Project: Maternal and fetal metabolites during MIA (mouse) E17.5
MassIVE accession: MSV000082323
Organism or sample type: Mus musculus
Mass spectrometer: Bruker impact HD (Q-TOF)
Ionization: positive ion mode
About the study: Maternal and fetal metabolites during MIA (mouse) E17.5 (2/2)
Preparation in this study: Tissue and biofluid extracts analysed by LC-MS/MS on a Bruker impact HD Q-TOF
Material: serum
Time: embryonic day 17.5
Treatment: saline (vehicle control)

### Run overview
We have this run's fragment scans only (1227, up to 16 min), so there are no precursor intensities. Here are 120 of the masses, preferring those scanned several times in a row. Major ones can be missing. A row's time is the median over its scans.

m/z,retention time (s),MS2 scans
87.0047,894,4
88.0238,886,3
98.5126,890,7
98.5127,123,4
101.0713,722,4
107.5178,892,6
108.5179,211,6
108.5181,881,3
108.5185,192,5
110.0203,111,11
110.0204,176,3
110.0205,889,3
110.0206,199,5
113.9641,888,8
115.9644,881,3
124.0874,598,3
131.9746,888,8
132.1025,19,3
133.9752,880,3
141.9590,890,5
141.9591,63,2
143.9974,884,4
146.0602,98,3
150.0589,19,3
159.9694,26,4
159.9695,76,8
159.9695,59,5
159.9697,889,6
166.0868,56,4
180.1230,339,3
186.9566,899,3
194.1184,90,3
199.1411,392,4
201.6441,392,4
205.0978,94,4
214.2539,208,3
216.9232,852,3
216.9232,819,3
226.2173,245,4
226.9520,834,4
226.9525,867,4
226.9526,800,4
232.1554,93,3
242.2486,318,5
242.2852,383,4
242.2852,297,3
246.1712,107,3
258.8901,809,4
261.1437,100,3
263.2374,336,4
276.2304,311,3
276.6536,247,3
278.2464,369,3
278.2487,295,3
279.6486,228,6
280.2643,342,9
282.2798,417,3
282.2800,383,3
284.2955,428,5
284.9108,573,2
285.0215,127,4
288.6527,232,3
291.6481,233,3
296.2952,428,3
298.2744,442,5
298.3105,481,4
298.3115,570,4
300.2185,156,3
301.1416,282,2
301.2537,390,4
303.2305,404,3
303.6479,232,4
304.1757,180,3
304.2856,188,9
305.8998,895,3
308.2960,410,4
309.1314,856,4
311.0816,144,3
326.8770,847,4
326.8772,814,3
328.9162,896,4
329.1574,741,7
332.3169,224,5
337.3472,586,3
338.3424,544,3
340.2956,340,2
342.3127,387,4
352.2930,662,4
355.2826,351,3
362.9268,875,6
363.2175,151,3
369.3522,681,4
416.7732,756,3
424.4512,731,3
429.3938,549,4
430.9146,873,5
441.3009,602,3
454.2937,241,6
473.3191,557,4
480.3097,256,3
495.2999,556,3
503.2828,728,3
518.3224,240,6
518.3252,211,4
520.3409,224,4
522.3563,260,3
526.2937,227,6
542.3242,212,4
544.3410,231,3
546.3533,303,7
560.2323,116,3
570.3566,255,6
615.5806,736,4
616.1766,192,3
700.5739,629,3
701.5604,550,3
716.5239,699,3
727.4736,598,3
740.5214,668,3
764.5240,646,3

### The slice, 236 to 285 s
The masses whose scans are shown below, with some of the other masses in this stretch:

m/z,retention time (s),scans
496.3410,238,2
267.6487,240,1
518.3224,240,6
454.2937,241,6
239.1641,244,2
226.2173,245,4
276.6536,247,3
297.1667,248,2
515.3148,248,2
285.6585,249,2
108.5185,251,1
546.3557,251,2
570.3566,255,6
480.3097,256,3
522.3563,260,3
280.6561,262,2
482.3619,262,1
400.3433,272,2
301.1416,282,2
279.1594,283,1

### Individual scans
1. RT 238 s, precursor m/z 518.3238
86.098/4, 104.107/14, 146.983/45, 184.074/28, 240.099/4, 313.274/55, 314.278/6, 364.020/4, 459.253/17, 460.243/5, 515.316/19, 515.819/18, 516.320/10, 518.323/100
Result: Mass differences fit C3H9N to 459.253. Assigned product ions: 460.243 C20H40NNaO7P+, 313.274 C19H37O3+, 104.107 C5H14NO+. Probably LPC 16:0, C24H50NO7P, as [M+Na]+. Estimated probability 0.82.

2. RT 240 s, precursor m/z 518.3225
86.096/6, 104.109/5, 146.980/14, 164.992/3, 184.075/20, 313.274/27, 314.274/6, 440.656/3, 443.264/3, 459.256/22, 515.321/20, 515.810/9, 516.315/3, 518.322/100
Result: The ion is C24H50NNaO7P+. A better scan would help confirm this.

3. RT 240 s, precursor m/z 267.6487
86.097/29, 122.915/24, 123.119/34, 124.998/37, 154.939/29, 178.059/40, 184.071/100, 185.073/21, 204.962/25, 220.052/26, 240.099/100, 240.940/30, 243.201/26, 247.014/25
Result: Not annotated.

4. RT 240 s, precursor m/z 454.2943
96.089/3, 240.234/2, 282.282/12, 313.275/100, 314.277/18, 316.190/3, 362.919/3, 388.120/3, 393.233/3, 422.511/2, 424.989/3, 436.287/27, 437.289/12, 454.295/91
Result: Mass differences fit C2H8NO4P to 313.275. Tentatively the lipid LPE 16:0 (C21H44NO7P, [M+H]+). A better scan would help confirm this. Estimated probability 0.69.

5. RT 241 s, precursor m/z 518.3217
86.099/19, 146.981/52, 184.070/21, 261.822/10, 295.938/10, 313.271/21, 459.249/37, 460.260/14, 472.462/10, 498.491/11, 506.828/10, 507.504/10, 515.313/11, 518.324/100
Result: Mass differences fit C3H9N to 459.249. Fragment formulas: 459.249 C21H41NaO7P+, 313.271 C19H37O3+, 146.981 C2H5NaO4P+. Ion C24H50NNaO7P+, likely [M+Na]+ of C24H50NO7P; structure open. Estimated probability 0.77. Likely class: Glycerophospholipids.

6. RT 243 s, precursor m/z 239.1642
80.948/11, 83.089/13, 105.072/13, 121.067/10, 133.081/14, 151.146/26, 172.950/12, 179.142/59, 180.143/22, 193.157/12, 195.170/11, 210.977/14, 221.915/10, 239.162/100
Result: Mass differences fit CH2O2 to 193.157. Peaks explained: 193.157 C13H21O+, 179.142 C12H19O+. Ion formula probably C14H23O3+.

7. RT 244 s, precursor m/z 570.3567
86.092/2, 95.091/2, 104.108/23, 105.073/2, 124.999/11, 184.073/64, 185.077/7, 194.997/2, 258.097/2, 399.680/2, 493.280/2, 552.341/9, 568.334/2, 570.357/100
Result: Assigned product ions: 552.341 C30H51NO6P+, 184.073 C5H15NO4P+, 124.999 C2H6O4P+, 104.108 C5H14NO+. Ion C30H53NO7P+, likely [M+H]+ of C30H52NO7P; structure open. Estimated probability 0.89. Likely class: Glycerophospholipids.

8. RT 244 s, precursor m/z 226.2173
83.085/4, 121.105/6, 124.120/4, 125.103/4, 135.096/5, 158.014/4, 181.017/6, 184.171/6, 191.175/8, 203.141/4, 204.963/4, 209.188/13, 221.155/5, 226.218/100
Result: Mass differences fit C3H6 to 184.171. Ion formula probably C14H28NO+.

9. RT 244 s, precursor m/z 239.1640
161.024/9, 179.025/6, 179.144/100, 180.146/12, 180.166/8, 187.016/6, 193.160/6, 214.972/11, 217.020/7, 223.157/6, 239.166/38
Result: Mass differences fit C2H4O2 to 179.144. Ion formula probably C14H23O3+. A better scan would help confirm this. Estimated probability 0.87.
Candidates for C14H22O3 [M+H]+, with the chance of each:
  COC(=O)C1CC2(C)C(C)C(=O)CC2(C)C1C 0.13
  methyl 2-(2-methyl-5-oxo-3-pentylcyclopenten-1-yl)acetate, CCCCCC1CC(=O)C(CC(=O)OC)=C1C 0.06
  COC1=C2CCCCC2(C)CCC1OC(C)=O 0.03
  something else 0.78

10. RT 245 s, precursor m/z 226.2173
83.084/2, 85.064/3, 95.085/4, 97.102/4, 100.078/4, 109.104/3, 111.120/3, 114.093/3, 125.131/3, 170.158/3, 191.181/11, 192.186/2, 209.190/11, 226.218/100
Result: Mass differences fit NH3 to 209.190, H2O + NH3 to 191.181. Peaks explained: 209.190 C14H25O+, 191.181 C14H23+, 97.102 C7H13+, 95.085 C7H11+. Tentatively the lipid FA 14:1 amide (C14H27NO, [M+H]+). Estimated probability 0.58.

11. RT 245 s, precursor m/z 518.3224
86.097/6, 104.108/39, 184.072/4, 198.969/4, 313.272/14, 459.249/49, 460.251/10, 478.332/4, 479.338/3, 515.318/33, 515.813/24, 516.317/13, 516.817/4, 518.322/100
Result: Mass differences fit C3H9N to 459.249. Assigned ions: 459.249 C21H41NaO7P+, 313.272 C19H37O3+, 104.108 C5H14NO+. Probably LPC 16:0, C24H50NO7P, as [M+Na]+. Estimated probability 0.88.

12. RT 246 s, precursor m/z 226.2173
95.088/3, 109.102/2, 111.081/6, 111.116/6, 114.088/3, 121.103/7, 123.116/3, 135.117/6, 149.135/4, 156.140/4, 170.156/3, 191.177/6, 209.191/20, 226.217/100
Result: Mass differences fit NH3 to 209.191, C4H8 to 170.156. Fragments: 209.191 C14H25O+, 123.116 C9H15+, 111.116 C8H15+, 111.081 C7H11O+. Ion formula probably C14H28NO+.

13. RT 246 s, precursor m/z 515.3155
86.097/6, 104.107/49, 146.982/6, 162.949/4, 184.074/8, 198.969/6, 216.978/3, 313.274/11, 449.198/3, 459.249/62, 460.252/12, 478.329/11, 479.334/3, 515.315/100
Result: No confident match or formula.

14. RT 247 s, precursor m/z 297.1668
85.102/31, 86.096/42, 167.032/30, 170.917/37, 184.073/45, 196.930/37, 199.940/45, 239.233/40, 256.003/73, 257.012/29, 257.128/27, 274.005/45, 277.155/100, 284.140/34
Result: No annotation.

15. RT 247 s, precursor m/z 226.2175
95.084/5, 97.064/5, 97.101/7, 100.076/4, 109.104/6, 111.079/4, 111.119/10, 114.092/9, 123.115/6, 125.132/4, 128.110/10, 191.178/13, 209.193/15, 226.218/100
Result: The ion is C14H28NO+. A better scan would help confirm this.

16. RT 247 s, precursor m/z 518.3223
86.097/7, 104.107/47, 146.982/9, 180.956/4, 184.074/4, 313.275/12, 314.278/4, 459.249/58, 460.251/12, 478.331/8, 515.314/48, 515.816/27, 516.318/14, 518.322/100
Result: Mass differences fit C3H9N to 459.249. Assigned ions: 459.249 C21H41NaO7P+, 313.275 C19H37O3+, 146.982 C2H5NaO4P+, 104.107 C5H14NO+. Tentatively the lipid LPC 16:0 (C24H50NO7P, [M+Na]+). Estimated probability 0.50.

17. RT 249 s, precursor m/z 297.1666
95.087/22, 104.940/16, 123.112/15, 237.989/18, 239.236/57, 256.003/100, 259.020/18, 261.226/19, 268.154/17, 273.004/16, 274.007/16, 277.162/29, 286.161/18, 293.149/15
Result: Mass differences fit HF to 277.162.

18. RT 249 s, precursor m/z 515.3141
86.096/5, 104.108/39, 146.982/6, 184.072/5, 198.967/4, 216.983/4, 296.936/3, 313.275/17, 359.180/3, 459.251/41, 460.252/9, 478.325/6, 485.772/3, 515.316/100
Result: Mass differences fit C4H8 to 459.251.

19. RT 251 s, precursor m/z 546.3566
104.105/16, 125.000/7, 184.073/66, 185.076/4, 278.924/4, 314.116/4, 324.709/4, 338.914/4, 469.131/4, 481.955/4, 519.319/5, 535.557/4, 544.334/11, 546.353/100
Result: Tentatively the lipid LPC 20:3 (C28H52NO7P, [M+H]+). Estimated probability 0.58.

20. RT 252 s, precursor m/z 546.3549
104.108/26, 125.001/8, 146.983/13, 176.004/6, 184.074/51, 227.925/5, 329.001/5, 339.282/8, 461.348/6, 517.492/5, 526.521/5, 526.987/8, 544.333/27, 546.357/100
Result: Ion C28H53NO7P+, likely [M+H]+ of C28H52NO7P; structure open. Estimated probability 0.74. Likely class: Glycerophospholipids.

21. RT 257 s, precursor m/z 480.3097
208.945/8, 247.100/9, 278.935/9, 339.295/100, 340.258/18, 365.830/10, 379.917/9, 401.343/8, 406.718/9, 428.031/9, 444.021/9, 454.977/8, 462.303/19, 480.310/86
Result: The ion is C23H47NO7P+.

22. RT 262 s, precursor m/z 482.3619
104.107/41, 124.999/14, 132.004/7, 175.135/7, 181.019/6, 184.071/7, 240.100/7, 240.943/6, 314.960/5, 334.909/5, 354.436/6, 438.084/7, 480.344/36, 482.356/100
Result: Tentative formulas, best first: C24H53NO6P+ 0.21.

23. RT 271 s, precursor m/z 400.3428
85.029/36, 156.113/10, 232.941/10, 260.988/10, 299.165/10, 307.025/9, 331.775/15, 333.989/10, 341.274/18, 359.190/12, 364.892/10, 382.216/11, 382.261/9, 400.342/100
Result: Ion formula probably C23H46NO4+.

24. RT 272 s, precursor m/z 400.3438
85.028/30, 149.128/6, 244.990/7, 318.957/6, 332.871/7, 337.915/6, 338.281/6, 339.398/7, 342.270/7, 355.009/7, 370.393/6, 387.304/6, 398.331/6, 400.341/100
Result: Ion formula probably C23H46NO4+. A better scan would help confirm this.

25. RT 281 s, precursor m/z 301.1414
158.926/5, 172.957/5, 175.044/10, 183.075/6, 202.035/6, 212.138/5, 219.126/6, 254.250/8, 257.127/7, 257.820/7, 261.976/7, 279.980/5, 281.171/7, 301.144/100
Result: The ion is C16H22NaO4+. Another ion of the same compound would help confirm this.

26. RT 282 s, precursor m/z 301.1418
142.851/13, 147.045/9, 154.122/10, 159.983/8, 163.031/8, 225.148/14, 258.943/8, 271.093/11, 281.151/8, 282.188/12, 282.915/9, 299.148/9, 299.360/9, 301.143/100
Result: The ion is C16H22NaO4+. Another ion of the same compound would help confirm this.

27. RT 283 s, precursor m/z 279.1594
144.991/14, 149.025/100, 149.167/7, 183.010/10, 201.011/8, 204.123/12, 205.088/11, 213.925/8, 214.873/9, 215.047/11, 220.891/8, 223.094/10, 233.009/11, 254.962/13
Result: Ion C16H23O4+, likely [M+H]+ of C16H22O4; structure open. Some main peaks are unassigned, so the spectrum may be mixed.

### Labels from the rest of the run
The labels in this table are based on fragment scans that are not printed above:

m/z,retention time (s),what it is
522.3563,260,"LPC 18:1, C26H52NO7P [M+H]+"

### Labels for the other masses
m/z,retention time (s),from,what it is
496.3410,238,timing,probably [M+H]+ of the molecule that gives 518.3224 (likely LPC 16:0)
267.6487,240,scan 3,not assigned
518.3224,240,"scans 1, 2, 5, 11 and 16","likely LPC 16:0, C24H50NO7P [M+Na]+"
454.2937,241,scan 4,"tentatively LPE 16:0, C21H44NO7P [M+H]+"
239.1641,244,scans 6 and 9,tentatively C14H23O3+
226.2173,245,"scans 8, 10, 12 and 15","tentatively FA 14:1 amide, C14H27NO [M+H]+, usually a lab contaminant"
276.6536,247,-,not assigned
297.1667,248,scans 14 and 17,not assigned
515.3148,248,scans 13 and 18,not assigned
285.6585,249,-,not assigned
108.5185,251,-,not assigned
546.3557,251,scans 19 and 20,"tentatively LPC 20:3, C28H52NO7P [M+H]+"
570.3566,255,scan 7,probably C30H52NO7P [M+H]+
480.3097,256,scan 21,probably C23H47NO7P+
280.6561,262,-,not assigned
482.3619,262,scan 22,not assigned
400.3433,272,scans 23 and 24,tentatively C23H46NO4+
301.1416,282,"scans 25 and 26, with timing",probably [M+Na]+ of the molecule that gives 279.1594 (C16H22O4)
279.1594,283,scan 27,probably C16H22O4 [M+H]+ (the spectrum may be mixed)

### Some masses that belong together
- At 240 s, 2 masses probably come from one molecule, likely LPC 16:0 (C24H50NO7P): 518.3224 [M+Na]+ and 496.3410 [M+H]+.
- At 283 s, 2 masses probably come from one molecule, C16H22O4: 279.1594 [M+H]+ and 301.1416 [M+Na]+.